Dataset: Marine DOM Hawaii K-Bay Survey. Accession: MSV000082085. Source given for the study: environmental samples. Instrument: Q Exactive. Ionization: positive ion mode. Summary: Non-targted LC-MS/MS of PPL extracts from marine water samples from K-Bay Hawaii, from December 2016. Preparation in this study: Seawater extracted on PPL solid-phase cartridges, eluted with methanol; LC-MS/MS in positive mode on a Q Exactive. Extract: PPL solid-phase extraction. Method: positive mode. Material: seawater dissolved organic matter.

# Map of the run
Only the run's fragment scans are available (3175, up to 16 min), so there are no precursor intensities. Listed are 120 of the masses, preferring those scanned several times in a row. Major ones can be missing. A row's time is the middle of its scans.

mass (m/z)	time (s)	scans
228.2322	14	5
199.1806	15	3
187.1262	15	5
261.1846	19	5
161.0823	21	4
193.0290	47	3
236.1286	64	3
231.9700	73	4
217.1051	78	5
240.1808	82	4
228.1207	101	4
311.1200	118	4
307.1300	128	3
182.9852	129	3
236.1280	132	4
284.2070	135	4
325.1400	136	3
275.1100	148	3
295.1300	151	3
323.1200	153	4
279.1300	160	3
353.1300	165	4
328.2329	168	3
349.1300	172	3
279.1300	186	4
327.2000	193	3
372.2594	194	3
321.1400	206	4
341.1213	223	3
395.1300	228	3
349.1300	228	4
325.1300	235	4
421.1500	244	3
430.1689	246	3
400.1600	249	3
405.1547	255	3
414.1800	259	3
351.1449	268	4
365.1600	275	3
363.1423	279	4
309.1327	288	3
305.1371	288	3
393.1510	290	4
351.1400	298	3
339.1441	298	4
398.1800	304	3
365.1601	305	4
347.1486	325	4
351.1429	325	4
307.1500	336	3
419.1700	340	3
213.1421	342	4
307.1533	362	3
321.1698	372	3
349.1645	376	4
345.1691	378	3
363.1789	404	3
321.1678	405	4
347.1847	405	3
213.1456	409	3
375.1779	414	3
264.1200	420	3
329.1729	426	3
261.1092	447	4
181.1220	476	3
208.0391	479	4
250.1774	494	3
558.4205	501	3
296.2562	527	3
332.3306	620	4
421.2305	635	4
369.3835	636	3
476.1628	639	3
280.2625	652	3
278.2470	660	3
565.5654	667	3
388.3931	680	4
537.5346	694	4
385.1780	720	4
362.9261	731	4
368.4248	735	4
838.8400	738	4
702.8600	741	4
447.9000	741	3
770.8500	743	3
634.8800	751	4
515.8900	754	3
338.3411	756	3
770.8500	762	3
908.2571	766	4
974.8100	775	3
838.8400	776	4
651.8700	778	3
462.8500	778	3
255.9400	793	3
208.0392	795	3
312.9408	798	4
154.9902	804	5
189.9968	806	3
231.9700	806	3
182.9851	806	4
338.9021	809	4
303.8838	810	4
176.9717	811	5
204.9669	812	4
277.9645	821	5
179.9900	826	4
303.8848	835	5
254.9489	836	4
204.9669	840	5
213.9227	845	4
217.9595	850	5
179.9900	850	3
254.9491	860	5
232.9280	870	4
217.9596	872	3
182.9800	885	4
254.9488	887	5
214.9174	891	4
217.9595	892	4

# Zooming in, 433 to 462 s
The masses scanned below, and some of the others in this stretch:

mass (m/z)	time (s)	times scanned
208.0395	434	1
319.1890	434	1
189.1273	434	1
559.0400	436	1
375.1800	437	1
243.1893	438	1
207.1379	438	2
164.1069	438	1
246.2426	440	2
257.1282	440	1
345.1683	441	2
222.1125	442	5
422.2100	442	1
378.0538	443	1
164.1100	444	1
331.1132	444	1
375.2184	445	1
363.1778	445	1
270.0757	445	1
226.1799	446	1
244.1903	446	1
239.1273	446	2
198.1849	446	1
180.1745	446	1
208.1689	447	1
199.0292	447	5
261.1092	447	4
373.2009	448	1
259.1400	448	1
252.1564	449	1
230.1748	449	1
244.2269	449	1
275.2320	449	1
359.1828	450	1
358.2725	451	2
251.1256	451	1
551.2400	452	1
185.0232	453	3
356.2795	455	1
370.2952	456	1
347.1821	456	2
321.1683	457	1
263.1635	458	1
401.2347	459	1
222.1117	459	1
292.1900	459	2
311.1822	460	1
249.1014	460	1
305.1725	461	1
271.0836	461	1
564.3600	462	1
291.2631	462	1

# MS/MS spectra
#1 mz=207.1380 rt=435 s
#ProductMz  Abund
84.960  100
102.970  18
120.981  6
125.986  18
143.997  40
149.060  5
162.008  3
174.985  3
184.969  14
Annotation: Composition C13H19O2+; not identified further. This scan alone may not settle the call. Much of the strong signal is not assigned to this ion.

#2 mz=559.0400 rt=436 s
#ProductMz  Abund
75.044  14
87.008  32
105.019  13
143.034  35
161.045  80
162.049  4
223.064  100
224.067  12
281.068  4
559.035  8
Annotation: By mass alone: 105.019 C3H5O4+, 87.008 C3H3O3+, 75.044 C3H7O2+.

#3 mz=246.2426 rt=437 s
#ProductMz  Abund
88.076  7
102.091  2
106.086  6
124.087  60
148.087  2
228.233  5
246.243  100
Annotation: Composition C14H32NO2+; not identified further.

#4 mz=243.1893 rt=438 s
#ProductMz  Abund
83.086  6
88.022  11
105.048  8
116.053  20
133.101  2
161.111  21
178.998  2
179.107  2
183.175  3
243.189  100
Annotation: Composition C13H27N2S+; not identified further.
Fragment ions: 243.189 C13H27N2S+ (precursor); 161.111 C7H17N2S+; 133.101 C10H13+; 116.053 C5H10NS+; 105.048 C3H9N2S+; 88.022 C3H6NS+; 83.086 C6H11+

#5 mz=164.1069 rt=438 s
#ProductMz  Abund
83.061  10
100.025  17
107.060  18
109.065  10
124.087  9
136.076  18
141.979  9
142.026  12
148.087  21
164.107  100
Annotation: Likely formula C10H13NO ([M+H]+, ion C10H14NO+).

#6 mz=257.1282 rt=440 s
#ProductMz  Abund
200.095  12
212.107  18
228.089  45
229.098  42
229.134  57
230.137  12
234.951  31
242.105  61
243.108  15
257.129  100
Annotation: Composition C15H17N2O2+; not identified further.
Fragment ions: 257.129 C15H17N2O2+ (precursor); 242.105 C14H14N2O2+•; 229.134 C14H17N2O+; 229.098 C13H13N2O2+; 228.089 C13H12N2O2+•; 212.107 C14H14NO+; 200.095 C12H12N2O+•

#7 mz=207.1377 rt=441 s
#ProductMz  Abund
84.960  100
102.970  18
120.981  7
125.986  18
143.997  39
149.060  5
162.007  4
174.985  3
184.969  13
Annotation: Composition C13H19O2+; not identified further. This scan alone may not settle the call. Much of the strong signal is not assigned to this ion.

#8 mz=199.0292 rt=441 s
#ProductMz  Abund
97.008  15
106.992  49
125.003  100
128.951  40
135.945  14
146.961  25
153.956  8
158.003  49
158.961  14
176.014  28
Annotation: Likely inorganic or metal-containing ion. This scan alone may not settle the call.

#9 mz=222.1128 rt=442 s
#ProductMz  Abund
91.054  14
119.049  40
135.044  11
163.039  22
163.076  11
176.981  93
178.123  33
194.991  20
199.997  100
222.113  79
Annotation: Ion formula probably C12H16NO3+. This scan alone may not settle the call.

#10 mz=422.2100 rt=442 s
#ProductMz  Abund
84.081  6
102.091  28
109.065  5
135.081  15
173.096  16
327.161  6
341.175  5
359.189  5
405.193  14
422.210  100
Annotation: Ion formula probably C23H33ClNO4+.
Fragment ions: 422.210 C23H33ClNO4+ (precursor); 341.175 C18H28ClNO3+•; 327.161 C17H26ClNO3+•; 173.096 C12H13O+; 135.081 C9H11O+; 109.065 C7H9O+; 102.091 C5H12NO+; 84.081 C5H10N+

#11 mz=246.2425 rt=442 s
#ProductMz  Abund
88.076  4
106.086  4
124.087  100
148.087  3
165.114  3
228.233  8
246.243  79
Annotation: Composition C14H32NO2+; not identified further.

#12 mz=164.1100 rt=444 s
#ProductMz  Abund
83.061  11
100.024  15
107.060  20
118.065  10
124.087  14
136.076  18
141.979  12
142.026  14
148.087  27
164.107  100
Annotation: Unknown.

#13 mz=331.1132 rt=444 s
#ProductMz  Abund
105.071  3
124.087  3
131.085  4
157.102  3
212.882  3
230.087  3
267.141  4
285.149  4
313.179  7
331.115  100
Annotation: Ion formula probably C16H20NaO6+. Another ion of the same compound would help confirm this.

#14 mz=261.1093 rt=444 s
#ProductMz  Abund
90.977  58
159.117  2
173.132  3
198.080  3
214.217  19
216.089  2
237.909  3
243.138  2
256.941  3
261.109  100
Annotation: Composition C13H18NaO4+; not identified further. Another ion of the same compound would help confirm this.

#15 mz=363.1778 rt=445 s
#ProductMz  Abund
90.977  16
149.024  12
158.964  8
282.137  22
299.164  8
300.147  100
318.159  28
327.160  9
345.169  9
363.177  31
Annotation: Ion formula probably C20H27O6+. This scan alone may not settle the call. Much of the strong signal is not assigned to this ion.

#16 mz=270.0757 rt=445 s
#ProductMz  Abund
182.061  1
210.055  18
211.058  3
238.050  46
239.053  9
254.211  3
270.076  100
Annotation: Likely formula C15H11NO4 ([M+H]+, ion C15H12NO4+).
Ranked candidates for C15H11NO4 [M+H]+: COC(=O)c1cccc2oc(-c3ccccc3O)nc12 (0.22); Mycemycin A, COC(=O)c1cccc2c1NC(=O)c1ccccc1O2 (0.03); something else (0.75)
Fragment ions: 270.076 C15H12NO4+ (precursor); 238.050 C14H8NO3+; 210.055 C13H8NO2+

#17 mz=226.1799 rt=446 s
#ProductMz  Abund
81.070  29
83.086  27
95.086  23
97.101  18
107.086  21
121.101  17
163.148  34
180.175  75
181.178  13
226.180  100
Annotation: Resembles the [M+H-H2O]+ spectrum of Brassylic acid (O=C(O)CCCCCCCCCCCC(=O)O, m/z 227.1642); the precursor differs by +HN -O. That gives C13H24NO2+. Reads as O replaced by NH (such as acid to amide). The link is tentative.
Fragment ions: 226.180 C13H24NO2+ (precursor); 180.175 C12H22N+; 163.148 C12H19+; 121.101 C9H13+; 107.086 C8H11+; 97.101 C7H13+; 95.086 C7H11+; 83.086 C6H11+; 81.070 C6H9+

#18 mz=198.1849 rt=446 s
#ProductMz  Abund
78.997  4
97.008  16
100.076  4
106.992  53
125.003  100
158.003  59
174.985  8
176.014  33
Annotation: Composition C12H24NO+; not identified further. This scan alone may not settle the call. Much of the strong signal is not assigned to this ion.

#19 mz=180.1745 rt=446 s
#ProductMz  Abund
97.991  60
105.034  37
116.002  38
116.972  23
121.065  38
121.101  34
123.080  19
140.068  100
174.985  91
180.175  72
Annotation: Composition C12H22N+; not identified further. Possibly formed in the source. Much of the strong signal is not assigned to this ion.

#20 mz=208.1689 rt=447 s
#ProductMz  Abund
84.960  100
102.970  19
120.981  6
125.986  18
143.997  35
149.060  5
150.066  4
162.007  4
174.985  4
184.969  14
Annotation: Ion formula probably C13H22NO+. Another ion of the same compound would help confirm this. Much of the strong signal is not assigned to this ion.

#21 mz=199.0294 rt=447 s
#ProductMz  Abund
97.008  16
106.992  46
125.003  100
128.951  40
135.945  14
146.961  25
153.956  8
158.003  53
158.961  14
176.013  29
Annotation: Likely inorganic or metal-containing ion. This scan alone may not settle the call.

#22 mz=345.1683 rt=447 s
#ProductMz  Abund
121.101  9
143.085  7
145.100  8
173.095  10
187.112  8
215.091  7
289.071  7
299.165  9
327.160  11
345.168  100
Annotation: Composition C20H25O5+; not identified further.
Fragment ions: 345.168 C20H25O5+ (precursor); 327.160 C20H23O4+; 299.165 C19H23O3+; 215.091 C10H15O5+; 187.112 C13H15O+; 173.095 C12H13O+; 145.100 C11H13+; 143.085 C11H11+; 121.101 C9H13+

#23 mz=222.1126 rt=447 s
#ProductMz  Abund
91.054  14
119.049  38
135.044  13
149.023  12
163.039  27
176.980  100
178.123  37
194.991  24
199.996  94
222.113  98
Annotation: Ion formula probably C12H16NO3+. This scan alone may not settle the call.

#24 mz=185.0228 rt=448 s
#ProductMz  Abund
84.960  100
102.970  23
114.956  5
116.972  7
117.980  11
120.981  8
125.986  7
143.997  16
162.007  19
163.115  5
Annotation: Likely calcium adduct ion: CaC5H9N2O3+.

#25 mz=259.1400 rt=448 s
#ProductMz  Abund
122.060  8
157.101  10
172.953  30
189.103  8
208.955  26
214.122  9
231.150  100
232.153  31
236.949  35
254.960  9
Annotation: No confident match or formula.

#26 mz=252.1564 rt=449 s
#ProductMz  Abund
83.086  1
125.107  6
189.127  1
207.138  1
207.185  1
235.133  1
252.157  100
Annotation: Composition C12H23NNaO3+; not identified further. Another ion of the same compound would help confirm this.

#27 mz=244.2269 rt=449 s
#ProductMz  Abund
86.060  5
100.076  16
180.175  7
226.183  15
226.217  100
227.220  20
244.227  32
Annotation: Likely formula C14H29NO2 ([M+H]+, ion C14H30NO2+).
Fragment ions: 244.227 C14H30NO2+ (precursor); 226.217 C14H28NO+; 180.175 C12H22N+; 100.076 C5H10NO+; 86.060 C4H8NO+

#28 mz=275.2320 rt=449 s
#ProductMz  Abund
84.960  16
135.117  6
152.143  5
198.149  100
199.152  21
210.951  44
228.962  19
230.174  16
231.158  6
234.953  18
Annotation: Losses from the precursor: C2H7N to 230.174.

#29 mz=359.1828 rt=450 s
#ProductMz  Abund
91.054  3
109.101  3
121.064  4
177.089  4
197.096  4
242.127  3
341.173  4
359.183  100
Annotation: Ion formula probably C21H27O5+. This scan alone may not settle the call.
Fragment ions: 359.183 C21H27O5+ (precursor); 341.173 C21H25O4+; 197.096 C14H13O+; 121.064 C8H9O+; 109.101 C8H13+; 91.054 C7H7+

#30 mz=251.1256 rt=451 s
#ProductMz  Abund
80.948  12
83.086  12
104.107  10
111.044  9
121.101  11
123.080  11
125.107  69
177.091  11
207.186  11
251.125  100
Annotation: Ion formula probably C12H20NaO4+. This scan alone may not settle the call.

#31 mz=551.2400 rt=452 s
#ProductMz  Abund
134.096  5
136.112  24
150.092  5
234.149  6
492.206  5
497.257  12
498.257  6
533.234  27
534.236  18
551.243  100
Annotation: By mass alone: 150.092 C9H12NO+, 136.112 C9H14N+, 134.096 C9H12N+.

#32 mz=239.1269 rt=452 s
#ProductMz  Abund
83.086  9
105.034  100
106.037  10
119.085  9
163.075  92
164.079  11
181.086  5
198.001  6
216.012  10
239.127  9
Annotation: Likely formula C13H18O4 ([M+H]+, ion C13H19O4+). Likely class: Benzene and substituted derivatives.
Fragment ions: 239.127 C13H19O4+ (precursor); 181.086 C10H13O3+; 163.075 C10H11O2+; 119.085 C9H11+; 105.034 C7H5O+; 83.086 C6H11+

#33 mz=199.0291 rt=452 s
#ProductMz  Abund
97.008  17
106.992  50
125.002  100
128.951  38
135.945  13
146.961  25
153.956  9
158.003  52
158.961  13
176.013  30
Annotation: Likely inorganic or metal-containing ion. This scan alone may not settle the call.

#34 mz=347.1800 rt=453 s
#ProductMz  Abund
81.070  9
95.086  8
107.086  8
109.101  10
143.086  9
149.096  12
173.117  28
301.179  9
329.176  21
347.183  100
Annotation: By mass alone: 143.086 C11H11+, 109.101 C8H13+, 107.086 C8H11+, 95.086 C7H11+, 81.070 C6H9+.

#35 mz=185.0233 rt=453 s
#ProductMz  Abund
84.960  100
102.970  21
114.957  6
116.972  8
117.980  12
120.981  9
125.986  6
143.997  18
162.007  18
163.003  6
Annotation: Likely calcium adduct ion: CaC5H9N2O3+.

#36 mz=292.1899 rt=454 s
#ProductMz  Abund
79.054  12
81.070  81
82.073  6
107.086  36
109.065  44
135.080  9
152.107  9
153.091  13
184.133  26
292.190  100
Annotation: Ion formula probably C17H26NO3+.
Fragment ions: 292.190 C17H26NO3+ (precursor); 184.133 C10H18NO2+; 153.091 C9H13O2+; 152.107 C9H14NO+; 135.080 C9H11O+; 109.065 C7H9O+; 107.086 C8H11+; 81.070 C6H9+; 79.054 C6H7+

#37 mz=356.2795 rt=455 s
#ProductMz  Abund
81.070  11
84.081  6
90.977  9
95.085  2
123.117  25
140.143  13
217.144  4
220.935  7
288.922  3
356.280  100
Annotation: Likely formula C20H37NO4 ([M+H]+, ion C20H38NO4+).
Ranked candidates for C20H37NO4 [M+H]+: COC(=O)CCCCCCCCC(=O)OC1CC(C)(C)NC(C)(C)C1 (in silico) (0.20); something else (0.80)
Fragment ions: 356.280 C20H38NO4+ (precursor); 217.144 C11H21O4+; 140.143 C9H18N+; 123.117 C9H15+; 95.085 C7H11+; 84.081 C5H10N+; 81.070 C6H9+

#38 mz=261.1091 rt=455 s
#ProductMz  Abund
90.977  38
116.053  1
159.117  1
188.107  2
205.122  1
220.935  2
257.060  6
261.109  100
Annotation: Appears at about the same time as scan 32, and together they fit one molecule, C13H18O4, as [M+H]+ there and [M+Na]+ here. That would make the ion C13H18NaO4+.

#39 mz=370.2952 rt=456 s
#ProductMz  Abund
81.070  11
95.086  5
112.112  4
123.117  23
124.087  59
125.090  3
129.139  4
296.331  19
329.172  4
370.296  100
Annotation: By mass alone: 129.139 C7H17N2+, 123.117 C9H15+, 112.112 C7H14N+, 95.086 C7H11+, 81.070 C6H9+.

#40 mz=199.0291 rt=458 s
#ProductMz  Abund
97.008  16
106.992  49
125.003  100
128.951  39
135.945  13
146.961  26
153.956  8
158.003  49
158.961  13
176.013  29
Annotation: Likely inorganic or metal-containing ion. This scan alone may not settle the call.

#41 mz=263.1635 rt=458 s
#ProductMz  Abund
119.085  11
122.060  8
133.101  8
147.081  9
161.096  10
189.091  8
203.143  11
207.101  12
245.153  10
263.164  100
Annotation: Composition C16H23O3+; not identified further.
Fragment ions: 263.164 C16H23O3+ (precursor); 245.153 C16H21O2+; 207.101 C12H15O3+; 203.143 C14H19O+; 189.091 C12H13O2+; 161.096 C11H13O+; 147.081 C10H11O+; 133.101 C10H13+; 119.085 C9H11+

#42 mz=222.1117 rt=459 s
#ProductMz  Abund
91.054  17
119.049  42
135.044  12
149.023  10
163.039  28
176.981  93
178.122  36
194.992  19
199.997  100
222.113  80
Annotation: Ion formula probably C12H16NO3+. This scan alone may not settle the call.

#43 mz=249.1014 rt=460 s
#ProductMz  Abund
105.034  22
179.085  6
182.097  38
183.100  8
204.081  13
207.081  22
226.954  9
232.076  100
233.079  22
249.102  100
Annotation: Likely formula C16H12N2O ([M+H]+, ion C16H13N2O+).
Ranked candidates for C16H12N2O [M+H]+: 2-cyano-3,3-diphenylprop-2-enamide, N#CC(C(N)=O)=C(c1ccccc1)c1ccccc1 (0.51); 5-imino-3,4-diphenylpyrrol-2-one, N=C1NC(=O)C(c2ccccc2)=C1c1ccccc1 (0.03); something else (0.46)
Fragment ions: 249.102 C16H13N2O+ (precursor); 232.076 C16H10NO+; 207.081 C15H11O+; 204.081 C15H10N+; 182.097 C13H12N+; 179.085 C14H11+; 105.034 C7H5O+

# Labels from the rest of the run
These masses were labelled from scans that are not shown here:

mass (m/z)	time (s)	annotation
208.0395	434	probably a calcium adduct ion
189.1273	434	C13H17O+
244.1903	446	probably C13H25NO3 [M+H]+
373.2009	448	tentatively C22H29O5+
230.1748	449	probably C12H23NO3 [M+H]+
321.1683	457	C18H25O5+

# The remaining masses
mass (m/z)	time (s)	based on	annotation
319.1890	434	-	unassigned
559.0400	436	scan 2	unassigned
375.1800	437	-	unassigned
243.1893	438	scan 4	C13H27N2S+
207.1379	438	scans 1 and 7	probably C13H19O2+ (the spectrum may be mixed)
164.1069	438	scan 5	probably C10H13NO [M+H]+
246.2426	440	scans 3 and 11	probably C14H32NO2+
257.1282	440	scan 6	C15H17N2O2+
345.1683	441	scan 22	C20H25O5+
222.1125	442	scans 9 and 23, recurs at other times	tentatively C12H16NO3+ (perhaps background, or a peak's tail)
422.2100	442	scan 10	tentatively C23H33ClNO4+
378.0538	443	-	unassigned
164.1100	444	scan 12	unassigned
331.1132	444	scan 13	tentatively C16H20NaO6+
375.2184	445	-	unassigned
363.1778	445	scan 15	tentatively C20H27O6+ (the spectrum may be mixed)
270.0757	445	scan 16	probably C15H11NO4 [M+H]+
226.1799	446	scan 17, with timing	probably [M+H-H2O]+ of the molecule that gives 244.1903 (C13H25NO3)
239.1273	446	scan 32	probably C13H18O4 [M+H]+
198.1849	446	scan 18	probably C12H24NO+ (the spectrum may be mixed)
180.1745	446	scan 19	probably C12H22N+ (the spectrum may be mixed)
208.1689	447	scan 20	tentatively C13H22NO+ (the spectrum may be mixed)
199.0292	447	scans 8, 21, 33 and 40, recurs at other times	probably an inorganic or metal-containing ion (perhaps background, or a peak's tail)
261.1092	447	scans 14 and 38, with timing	probably [M+Na]+ of the molecule that gives 239.1273 (C13H18O4)
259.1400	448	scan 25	unassigned
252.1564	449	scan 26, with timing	probably [M+Na]+ of the molecule that gives 230.1748 (C12H23NO3)
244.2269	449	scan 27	probably C14H29NO2 [M+H]+
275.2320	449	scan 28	unassigned
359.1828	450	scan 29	tentatively C21H27O5+
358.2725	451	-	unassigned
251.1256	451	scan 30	tentatively C12H20NaO4+
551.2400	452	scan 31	unassigned
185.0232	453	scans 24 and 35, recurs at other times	probably a calcium adduct ion (perhaps background, or a peak's tail)
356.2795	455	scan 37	probably C20H37NO4 [M+H]+
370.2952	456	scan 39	unassigned
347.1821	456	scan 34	unassigned
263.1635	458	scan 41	C16H23O3+
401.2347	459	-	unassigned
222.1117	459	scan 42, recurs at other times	tentatively C12H16NO3+ (perhaps background, or a peak's tail)
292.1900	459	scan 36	tentatively C17H26NO3+
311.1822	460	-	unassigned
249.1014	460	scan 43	probably C16H12N2O [M+H]+
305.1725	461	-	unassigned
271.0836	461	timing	probably [M+Na]+ of the molecule that gives 249.1014 (C16H12N2O)
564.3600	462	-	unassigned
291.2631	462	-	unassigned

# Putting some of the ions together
- At 446 s, 2 masses probably come from one molecule, C13H25NO3: 244.1903 [M+H]+ and 226.1799 [M+H-H2O]+.
- At 446 s, 2 masses probably come from one molecule, C13H18O4: 239.1273 [M+H]+ and 261.1092 [M+Na]+.
- At 449 s, 2 masses probably come from one molecule, C12H23NO3: 230.1748 [M+H]+ and 252.1564 [M+Na]+.
- At 460 s, 2 masses probably come from one molecule, C16H12N2O: 249.1014 [M+H]+ and 271.0836 [M+Na]+.